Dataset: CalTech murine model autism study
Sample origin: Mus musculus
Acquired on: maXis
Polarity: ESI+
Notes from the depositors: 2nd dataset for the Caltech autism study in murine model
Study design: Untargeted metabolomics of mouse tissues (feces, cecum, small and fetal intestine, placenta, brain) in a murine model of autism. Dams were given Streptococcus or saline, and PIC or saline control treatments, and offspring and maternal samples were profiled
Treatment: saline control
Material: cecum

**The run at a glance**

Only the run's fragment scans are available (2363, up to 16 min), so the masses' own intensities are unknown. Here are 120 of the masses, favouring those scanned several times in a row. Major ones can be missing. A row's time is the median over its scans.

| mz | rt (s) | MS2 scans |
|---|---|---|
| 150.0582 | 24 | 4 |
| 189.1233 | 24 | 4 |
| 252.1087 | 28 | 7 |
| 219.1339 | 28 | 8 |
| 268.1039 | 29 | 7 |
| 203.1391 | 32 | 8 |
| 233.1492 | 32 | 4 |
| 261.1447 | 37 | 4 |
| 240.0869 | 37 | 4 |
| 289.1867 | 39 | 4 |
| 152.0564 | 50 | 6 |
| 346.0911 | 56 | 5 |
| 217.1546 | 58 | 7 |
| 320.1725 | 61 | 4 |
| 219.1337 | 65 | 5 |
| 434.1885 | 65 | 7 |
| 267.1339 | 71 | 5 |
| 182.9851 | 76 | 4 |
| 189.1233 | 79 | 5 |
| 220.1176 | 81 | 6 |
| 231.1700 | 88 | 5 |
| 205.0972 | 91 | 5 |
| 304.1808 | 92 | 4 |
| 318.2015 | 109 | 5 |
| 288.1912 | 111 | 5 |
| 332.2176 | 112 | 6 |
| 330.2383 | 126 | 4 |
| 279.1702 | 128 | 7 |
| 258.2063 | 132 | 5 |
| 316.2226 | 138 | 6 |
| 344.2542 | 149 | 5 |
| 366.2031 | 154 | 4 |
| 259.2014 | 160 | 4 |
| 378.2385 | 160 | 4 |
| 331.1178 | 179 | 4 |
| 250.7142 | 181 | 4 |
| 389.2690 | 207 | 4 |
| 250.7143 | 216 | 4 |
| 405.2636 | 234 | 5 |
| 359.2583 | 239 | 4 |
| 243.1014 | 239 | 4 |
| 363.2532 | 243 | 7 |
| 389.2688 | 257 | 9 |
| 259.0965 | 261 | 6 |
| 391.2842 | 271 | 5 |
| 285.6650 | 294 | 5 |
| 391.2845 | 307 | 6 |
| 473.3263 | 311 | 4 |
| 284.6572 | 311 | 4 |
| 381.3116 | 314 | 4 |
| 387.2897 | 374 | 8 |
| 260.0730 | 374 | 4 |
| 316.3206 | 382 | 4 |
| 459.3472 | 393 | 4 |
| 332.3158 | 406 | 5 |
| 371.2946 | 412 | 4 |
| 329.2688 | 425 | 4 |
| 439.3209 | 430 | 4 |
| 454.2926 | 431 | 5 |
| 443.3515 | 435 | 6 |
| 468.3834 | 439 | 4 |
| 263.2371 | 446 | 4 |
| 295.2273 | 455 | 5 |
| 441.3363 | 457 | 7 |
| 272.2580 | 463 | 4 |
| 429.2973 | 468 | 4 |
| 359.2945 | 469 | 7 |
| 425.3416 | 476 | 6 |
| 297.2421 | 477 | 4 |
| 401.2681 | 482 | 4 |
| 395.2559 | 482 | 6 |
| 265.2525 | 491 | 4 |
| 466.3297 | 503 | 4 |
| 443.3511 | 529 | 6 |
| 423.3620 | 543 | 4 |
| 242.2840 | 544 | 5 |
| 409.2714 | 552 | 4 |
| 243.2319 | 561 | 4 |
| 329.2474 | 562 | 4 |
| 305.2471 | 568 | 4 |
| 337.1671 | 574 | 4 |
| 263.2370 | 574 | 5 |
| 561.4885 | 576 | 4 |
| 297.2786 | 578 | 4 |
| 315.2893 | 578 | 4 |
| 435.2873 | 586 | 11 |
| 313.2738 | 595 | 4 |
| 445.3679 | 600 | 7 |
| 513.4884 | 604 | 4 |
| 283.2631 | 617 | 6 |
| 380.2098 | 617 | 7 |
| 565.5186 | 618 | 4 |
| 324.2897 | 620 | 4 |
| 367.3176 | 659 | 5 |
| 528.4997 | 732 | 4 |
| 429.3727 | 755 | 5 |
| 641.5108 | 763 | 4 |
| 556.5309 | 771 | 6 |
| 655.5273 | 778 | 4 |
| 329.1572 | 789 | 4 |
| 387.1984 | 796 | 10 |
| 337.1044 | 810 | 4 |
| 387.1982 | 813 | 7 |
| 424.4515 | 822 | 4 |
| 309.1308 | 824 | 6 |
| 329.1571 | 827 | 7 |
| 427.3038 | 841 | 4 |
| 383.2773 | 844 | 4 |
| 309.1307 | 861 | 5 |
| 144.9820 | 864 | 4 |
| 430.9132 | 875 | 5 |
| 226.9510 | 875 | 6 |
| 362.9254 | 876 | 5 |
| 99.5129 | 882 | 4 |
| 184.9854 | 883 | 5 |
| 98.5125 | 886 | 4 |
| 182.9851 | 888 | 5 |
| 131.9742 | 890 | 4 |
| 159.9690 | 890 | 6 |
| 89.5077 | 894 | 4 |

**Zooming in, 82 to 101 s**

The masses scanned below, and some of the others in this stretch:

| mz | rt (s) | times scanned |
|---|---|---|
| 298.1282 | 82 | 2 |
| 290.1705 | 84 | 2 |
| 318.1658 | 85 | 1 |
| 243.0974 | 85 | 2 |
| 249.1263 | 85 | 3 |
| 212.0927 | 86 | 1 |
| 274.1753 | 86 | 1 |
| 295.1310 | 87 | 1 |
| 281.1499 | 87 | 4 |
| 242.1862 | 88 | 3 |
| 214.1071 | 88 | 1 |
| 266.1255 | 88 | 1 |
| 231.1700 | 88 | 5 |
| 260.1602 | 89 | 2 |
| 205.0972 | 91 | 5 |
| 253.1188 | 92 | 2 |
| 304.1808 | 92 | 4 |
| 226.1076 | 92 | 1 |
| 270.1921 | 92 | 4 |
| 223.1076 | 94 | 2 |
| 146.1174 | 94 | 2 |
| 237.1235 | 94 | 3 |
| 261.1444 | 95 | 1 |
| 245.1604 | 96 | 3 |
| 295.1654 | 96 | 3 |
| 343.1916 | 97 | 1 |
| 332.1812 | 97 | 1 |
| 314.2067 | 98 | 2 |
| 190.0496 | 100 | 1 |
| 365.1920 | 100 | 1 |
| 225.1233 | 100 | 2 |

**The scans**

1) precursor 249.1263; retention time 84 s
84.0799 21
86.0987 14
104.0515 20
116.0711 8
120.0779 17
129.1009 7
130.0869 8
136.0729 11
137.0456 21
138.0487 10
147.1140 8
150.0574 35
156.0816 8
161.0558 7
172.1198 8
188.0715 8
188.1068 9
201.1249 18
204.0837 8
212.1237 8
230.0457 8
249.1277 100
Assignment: Tentative composition C10H21N2O3S+. This spectrum alone may not be enough to confirm it.

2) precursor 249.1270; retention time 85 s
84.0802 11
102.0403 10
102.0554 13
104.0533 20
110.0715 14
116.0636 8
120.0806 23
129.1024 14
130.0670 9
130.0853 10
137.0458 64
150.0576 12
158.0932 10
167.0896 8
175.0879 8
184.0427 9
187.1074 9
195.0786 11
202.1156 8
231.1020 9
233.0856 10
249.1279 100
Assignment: Low-mass fragments fit 129.1024 C6H13N2O+, 102.0554 C4H8NO2+, 84.0802 C5H10N+.

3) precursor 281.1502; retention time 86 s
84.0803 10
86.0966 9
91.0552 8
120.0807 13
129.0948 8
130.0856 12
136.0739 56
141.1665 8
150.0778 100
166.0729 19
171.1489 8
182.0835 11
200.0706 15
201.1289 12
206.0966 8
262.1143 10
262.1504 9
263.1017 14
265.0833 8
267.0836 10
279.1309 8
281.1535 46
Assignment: Likely formula C14H20N2O4 ([M+H]+, ion C14H21N2O4+). This scan alone may not settle the call.
Chance of each structure for C14H20N2O4 [M+H]+: Tyrosyl-Valine, CC(C)C(NC(=O)C(N)Cc1ccc(O)cc1)C(=O)O (0.26); CCCC(NC(=O)C(N)Cc1ccc(O)cc1)C(=O)O (in silico) (0.05); none of these (0.69)
Assigned peaks: 84.0803 C5H10N+; 86.0966 C5H12N+; 120.0807 C8H10N+; 130.0856 C6H12NO2+; 150.0778 C8H10N2O+•; 166.0729 C8H10N2O2+•; 182.0835 C12H10N2+•; 200.0706 C12H10NO2+

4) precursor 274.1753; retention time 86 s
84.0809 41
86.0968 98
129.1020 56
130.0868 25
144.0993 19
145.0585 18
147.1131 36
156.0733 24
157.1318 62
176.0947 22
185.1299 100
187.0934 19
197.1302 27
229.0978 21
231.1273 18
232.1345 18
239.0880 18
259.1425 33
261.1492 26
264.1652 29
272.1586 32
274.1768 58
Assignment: Low-mass fragments fit 147.1131 C6H15N2O2+, 129.1020 C6H13N2O+, 86.0968 C5H12N+, 84.0809 C5H10N+.

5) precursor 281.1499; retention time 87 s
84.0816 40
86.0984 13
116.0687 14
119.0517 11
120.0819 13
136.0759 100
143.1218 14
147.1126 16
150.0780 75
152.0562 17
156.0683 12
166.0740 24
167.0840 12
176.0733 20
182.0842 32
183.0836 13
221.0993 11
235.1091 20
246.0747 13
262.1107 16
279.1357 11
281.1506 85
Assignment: Tentatively Tyrosyl-Valine, CC(C)C(NC(=O)C(N)Cc1ccc(O)cc1)C(=O)O or a related isomer (C14H20N2O4, [M+H]+). This scan alone may not settle the call.
Chance of each structure for C14H20N2O4 [M+H]+: Tyrosyl-Valine, CC(C)C(NC(=O)C(N)Cc1ccc(O)cc1)C(=O)O (0.26); CCCC(NC(=O)C(N)Cc1ccc(O)cc1)C(=O)O (in silico) (0.05); none of these (0.69)
Assigned peaks: 84.0816 C5H10N+; 136.0759 C8H10NO+; 147.1126 C6H15N2O2+; 150.0780 C8H10N2O+•; 166.0740 C8H10N2O2+•; 182.0842 C12H10N2+•; 281.1506 C14H21N2O4+ (precursor)

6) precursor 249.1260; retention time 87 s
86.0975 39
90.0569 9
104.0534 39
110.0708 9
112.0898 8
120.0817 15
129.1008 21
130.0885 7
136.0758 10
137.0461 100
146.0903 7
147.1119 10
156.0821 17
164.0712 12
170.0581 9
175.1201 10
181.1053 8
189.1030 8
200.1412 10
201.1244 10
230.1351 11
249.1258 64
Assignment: Unassigned.

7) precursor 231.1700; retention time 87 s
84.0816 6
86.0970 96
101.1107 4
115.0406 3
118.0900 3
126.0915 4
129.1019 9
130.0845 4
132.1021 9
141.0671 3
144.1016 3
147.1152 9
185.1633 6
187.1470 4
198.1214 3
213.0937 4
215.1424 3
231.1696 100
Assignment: Likely formula C11H22N2O3 ([M+H]+, ion C11H23N2O3+). Likely class: Carboxylic acids and derivatives. This scan alone may not settle the call.
Assigned peaks: 84.0816 C5H10N+; 86.0970 C5H12N+; 129.1019 C6H13N2O+; 132.1021 C6H14NO2+ (loss of C5H9NO); 231.1696 C11H23N2O3+ (precursor)

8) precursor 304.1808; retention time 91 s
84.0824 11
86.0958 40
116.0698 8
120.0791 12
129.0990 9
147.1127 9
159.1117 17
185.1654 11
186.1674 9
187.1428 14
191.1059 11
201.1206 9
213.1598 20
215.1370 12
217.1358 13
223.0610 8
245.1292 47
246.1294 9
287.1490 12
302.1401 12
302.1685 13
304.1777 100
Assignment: Low-mass fragments fit 147.1127 C6H15N2O2+, 86.0958 C5H12N+.

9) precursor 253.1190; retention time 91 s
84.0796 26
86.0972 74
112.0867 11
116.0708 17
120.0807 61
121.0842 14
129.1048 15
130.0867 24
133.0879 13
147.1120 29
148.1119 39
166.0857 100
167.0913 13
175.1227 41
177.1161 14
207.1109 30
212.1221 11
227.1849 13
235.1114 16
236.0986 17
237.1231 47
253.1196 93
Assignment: Low-mass fragments fit 148.1119 C10H14N+, 130.0867 C6H12NO2+, 120.0807 C8H10N+, 116.0708 C5H10NO2+, 112.0867 C5H10N3+.

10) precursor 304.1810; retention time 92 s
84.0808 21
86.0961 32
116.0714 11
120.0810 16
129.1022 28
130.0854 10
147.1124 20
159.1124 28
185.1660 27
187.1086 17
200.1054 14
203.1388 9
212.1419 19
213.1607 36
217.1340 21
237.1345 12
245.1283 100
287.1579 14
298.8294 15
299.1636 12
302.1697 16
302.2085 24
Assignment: Low-mass fragments fit 159.1124 C7H15N2O2+, 147.1124 C6H15N2O2+, 129.1022 C6H13N2O+, 120.0810 C8H10N+, 86.0961 C5H12N+, 84.0808 C5H10N+.

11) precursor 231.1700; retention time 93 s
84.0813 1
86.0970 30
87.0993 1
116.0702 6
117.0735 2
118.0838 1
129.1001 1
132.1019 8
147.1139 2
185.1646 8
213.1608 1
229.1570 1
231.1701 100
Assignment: Likely formula C11H22N2O3 ([M+H]+, ion C11H23N2O3+).
Assigned peaks: 84.0813 C5H10N+; 86.0970 C5H12N+; 116.0702 C5H10NO2+; 132.1019 C6H14NO2+ (loss of C5H9NO); 185.1646 C10H21N2O+ (loss of CH2O2); 231.1701 C11H23N2O3+ (precursor)

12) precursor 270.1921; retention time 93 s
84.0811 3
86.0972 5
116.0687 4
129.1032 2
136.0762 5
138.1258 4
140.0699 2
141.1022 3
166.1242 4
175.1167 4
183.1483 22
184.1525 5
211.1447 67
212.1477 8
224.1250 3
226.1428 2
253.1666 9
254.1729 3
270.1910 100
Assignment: Tentatively cyclo(L-Leu-Arg), CC(C)CC1NC(=O)C(CCCNC(=N)N)NC1=O or a related isomer (C12H23N5O2, [M+H]+).
Chance of each structure for C12H23N5O2 [M+H]+: cyclo(L-Leu-Arg), CC(C)CC1NC(=O)C(CCCNC(=N)N)NC1=O (0.36); CCC(C)C1NC(=O)C(CCCNC(=N)N)NC1=O (in silico) (0.08); none of these (0.56)
Assigned peaks: 84.0811 C5H10N+; 86.0972 C5H12N+; 136.0762 C8H10NO+; 141.1022 C7H13N2O+; 183.1483 C10H19N2O+ (loss of C2H5N3O); 211.1447 C11H19N2O2+ (loss of CH5N3); 253.1666 C12H21N4O2+ (loss of NH3); 270.1910 C12H24N5O2+ (precursor)

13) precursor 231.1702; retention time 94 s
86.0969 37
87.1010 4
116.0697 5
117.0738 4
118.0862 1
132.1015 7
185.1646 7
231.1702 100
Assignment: Likely formula C11H22N2O3 ([M+H]+, ion C11H23N2O3+). Likely class: Carboxylic acids and derivatives.
Assigned peaks: 86.0969 C5H12N+; 116.0697 C5H10NO2+; 132.1015 C6H14NO2+ (loss of C5H9NO); 185.1646 C10H21N2O+ (loss of CH2O2); 231.1702 C11H23N2O3+ (precursor)

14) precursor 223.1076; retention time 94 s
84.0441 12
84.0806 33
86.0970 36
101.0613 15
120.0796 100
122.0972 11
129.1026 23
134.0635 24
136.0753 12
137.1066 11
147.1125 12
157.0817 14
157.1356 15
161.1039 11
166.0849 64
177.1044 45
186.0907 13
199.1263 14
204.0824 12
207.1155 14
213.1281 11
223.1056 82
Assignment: Precursor loses C3H2O3 to 137.1066. Low-mass fragments fit 147.1125 C6H15N2O2+, 137.1066 C8H13N2+, 136.0753 C8H10NO+, 129.1026 C6H13N2O+, 84.0806 C5H10N+, 84.0441 C4H6NO+.

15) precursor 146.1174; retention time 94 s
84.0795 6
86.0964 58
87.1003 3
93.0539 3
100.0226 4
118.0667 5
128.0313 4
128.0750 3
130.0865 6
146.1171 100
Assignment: Tentative composition C7H16NO2+. This scan alone may not settle the call.
Assigned peaks: 86.0964 C5H12N+ (loss of C2H4O2); 130.0865 C6H12NO2+ (loss of CH4); 146.1171 C7H16NO2+ (precursor)

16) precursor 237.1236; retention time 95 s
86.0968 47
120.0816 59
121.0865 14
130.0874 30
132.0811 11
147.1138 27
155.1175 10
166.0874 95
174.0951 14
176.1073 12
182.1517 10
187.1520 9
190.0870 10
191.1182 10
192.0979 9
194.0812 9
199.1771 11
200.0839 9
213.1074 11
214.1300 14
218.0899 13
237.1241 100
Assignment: Tentative composition C12H17N2O3+.

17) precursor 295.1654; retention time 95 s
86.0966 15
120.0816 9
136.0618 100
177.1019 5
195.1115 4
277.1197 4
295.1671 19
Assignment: The ion is C15H23N2O4+. This scan alone may not settle the call.

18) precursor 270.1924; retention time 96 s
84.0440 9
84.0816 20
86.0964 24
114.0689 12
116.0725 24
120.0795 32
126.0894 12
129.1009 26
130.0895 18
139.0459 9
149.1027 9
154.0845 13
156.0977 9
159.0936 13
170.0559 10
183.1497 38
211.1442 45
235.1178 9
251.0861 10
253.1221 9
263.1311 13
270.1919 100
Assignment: The ion is C12H24N5O2+. This scan alone may not settle the call.

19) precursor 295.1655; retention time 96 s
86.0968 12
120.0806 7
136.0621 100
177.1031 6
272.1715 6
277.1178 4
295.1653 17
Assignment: Likely formula C15H22N2O4 ([M+H]+, ion C15H23N2O4+). This scan alone may not settle the call.
Chance of each structure for C15H22N2O4 [M+H]+: H-Leu-Tyr-OH, CC(C)CC(N)C(=O)NC(Cc1ccc(O)cc1)C(=O)O (0.29); Ile-Tyr, CCC(C)C(N)C(=O)NC(Cc1ccc(O)cc1)C(=O)O (0.05); H-Tyr-Leu-OH, CC(C)CC(NC(=O)C(N)Cc1ccc(O)cc1)C(=O)O (0.04); none of these (0.62)
Assigned peaks: 86.0968 C5H12N+; 120.0806 C8H10N+; 136.0621 C7H8N2O+•; 295.1653 C15H23N2O4+ (precursor)

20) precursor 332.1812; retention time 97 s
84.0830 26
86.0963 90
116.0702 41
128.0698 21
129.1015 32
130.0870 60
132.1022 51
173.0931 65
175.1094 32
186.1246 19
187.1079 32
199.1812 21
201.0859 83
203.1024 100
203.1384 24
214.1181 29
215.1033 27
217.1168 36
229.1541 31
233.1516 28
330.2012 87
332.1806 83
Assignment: Likely formula C14H25N3O6 ([M+H]+, ion C14H26N3O6+).
Assigned peaks: 86.0963 C5H12N+; 116.0702 C5H10NO2+; 128.0698 C6H10NO2+; 129.1015 C6H13N2O+; 130.0870 C6H12NO2+; 132.1022 C6H14NO2+; 175.1094 C10H13N3+•; 187.1079 C8H15N2O3+; 199.1812 C11H23N2O+; 201.0859 C8H13N2O4+; 203.1024 C8H15N2O4+; 203.1384 C9H19N2O3+; 214.1181 C9H16N3O3+; 215.1033 C9H15N2O4+; 229.1541 C11H21N2O3+; 233.1516 C13H19N3O+•; 332.1806 C14H26N3O6+ (precursor)

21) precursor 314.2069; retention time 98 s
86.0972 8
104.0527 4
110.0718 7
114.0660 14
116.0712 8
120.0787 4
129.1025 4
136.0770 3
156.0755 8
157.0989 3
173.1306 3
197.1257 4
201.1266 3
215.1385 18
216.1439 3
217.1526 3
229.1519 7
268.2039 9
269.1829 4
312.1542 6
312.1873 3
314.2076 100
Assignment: Tentative composition C15H28N3O4+.

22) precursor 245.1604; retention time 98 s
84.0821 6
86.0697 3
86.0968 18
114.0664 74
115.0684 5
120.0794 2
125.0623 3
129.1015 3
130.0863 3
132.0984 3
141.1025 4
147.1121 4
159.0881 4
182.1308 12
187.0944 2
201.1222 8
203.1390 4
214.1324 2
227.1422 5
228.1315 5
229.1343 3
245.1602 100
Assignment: Likely formula C10H20N4O3 ([M+H]+, ion C10H21N4O3+).
Chance of each structure for C10H20N4O3 [M+H]+: CCC(C)C(NC(=O)CN(C)C(=N)N)C(=O)O (0.07); CC(C)CC(NC(=O)CN(C)C(=N)N)C(=O)O (0.05); none of these (0.88)
Assigned peaks: 86.0968 C5H12N+; 114.0664 C4H8N3O+; 129.1015 C6H13N2O+; 130.0863 C6H12NO2+; 141.1025 C7H13N2O+; 147.1121 C6H15N2O2+ (loss of C4H6N2O); 159.0881 C5H11N4O2+ (loss of C5H10O); 201.1222 C9H17N2O3+ (loss of CH4N2); 203.1390 C9H19N2O3+ (loss of CH2N2); 245.1602 C10H21N4O3+ (precursor)

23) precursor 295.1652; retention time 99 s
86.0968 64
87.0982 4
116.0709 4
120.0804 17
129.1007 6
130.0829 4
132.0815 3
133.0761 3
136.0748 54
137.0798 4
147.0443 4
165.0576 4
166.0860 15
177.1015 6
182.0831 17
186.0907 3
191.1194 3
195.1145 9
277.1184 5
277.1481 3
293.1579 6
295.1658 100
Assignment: H-Leu-Tyr-OH, CC(C)CC(N)C(=O)NC(Cc1ccc(O)cc1)C(=O)O or a close isomer (C15H22N2O4, [M+H]+). Likely class: Carboxylic acids and derivatives.
Chance of each structure for C15H22N2O4 [M+H]+: H-Leu-Tyr-OH, CC(C)CC(N)C(=O)NC(Cc1ccc(O)cc1)C(=O)O (0.44); Ile-Tyr, CCC(C)C(N)C(=O)NC(Cc1ccc(O)cc1)C(=O)O (0.07); none of these (0.49)
Assigned peaks: 86.0968 C5H12N+; 116.0709 C5H10NO2+; 120.0804 C8H10N+; 132.0815 C9H10N+; 133.0761 C8H9N2+; 136.0748 C8H10NO+; 147.0443 C9H7O2+; 166.0860 C9H12NO2+; 177.1015 C10H13N2O+; 182.0831 C12H10N2+•; 186.0907 C12H12NO+; 295.1658 C15H23N2O4+ (precursor)

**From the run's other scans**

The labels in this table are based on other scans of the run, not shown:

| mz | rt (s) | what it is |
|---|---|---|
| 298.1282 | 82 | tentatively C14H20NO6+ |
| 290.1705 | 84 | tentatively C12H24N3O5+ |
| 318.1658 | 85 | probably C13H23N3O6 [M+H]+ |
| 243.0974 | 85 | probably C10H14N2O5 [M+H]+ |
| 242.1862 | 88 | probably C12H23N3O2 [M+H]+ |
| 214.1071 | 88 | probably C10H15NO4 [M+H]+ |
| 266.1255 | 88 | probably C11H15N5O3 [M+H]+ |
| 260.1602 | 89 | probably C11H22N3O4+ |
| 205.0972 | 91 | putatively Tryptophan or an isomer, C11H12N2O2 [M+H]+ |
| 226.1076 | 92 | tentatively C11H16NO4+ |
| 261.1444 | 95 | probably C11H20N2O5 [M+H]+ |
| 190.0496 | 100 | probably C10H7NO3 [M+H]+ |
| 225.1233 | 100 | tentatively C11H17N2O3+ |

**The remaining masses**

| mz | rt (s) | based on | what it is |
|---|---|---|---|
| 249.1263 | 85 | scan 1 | tentatively C10H21N2O3S+ |
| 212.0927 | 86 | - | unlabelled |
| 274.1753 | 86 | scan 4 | unlabelled |
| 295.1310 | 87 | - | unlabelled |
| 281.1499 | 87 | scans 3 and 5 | tentatively Tyrosyl-Valine or an isomer, C14H20N2O4 [M+H]+ |
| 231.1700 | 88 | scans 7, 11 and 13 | probably C11H22N2O3 [M+H]+ |
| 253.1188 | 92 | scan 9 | unlabelled |
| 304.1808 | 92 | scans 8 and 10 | unlabelled |
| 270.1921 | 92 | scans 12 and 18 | tentatively cyclo(L-Leu-Arg) or an isomer, C12H23N5O2 [M+H]+ |
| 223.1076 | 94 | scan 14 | unlabelled |
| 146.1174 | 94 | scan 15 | tentatively C7H16NO2+ |
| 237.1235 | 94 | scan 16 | tentatively C12H17N2O3+ |
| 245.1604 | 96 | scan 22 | probably C10H20N4O3 [M+H]+ |
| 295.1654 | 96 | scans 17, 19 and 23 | H-Leu-Tyr-OH or an isomer, C15H22N2O4 [M+H]+ |
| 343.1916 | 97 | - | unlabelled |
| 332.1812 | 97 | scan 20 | probably C14H25N3O6 [M+H]+ |
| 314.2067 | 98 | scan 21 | tentatively C15H28N3O4+ |
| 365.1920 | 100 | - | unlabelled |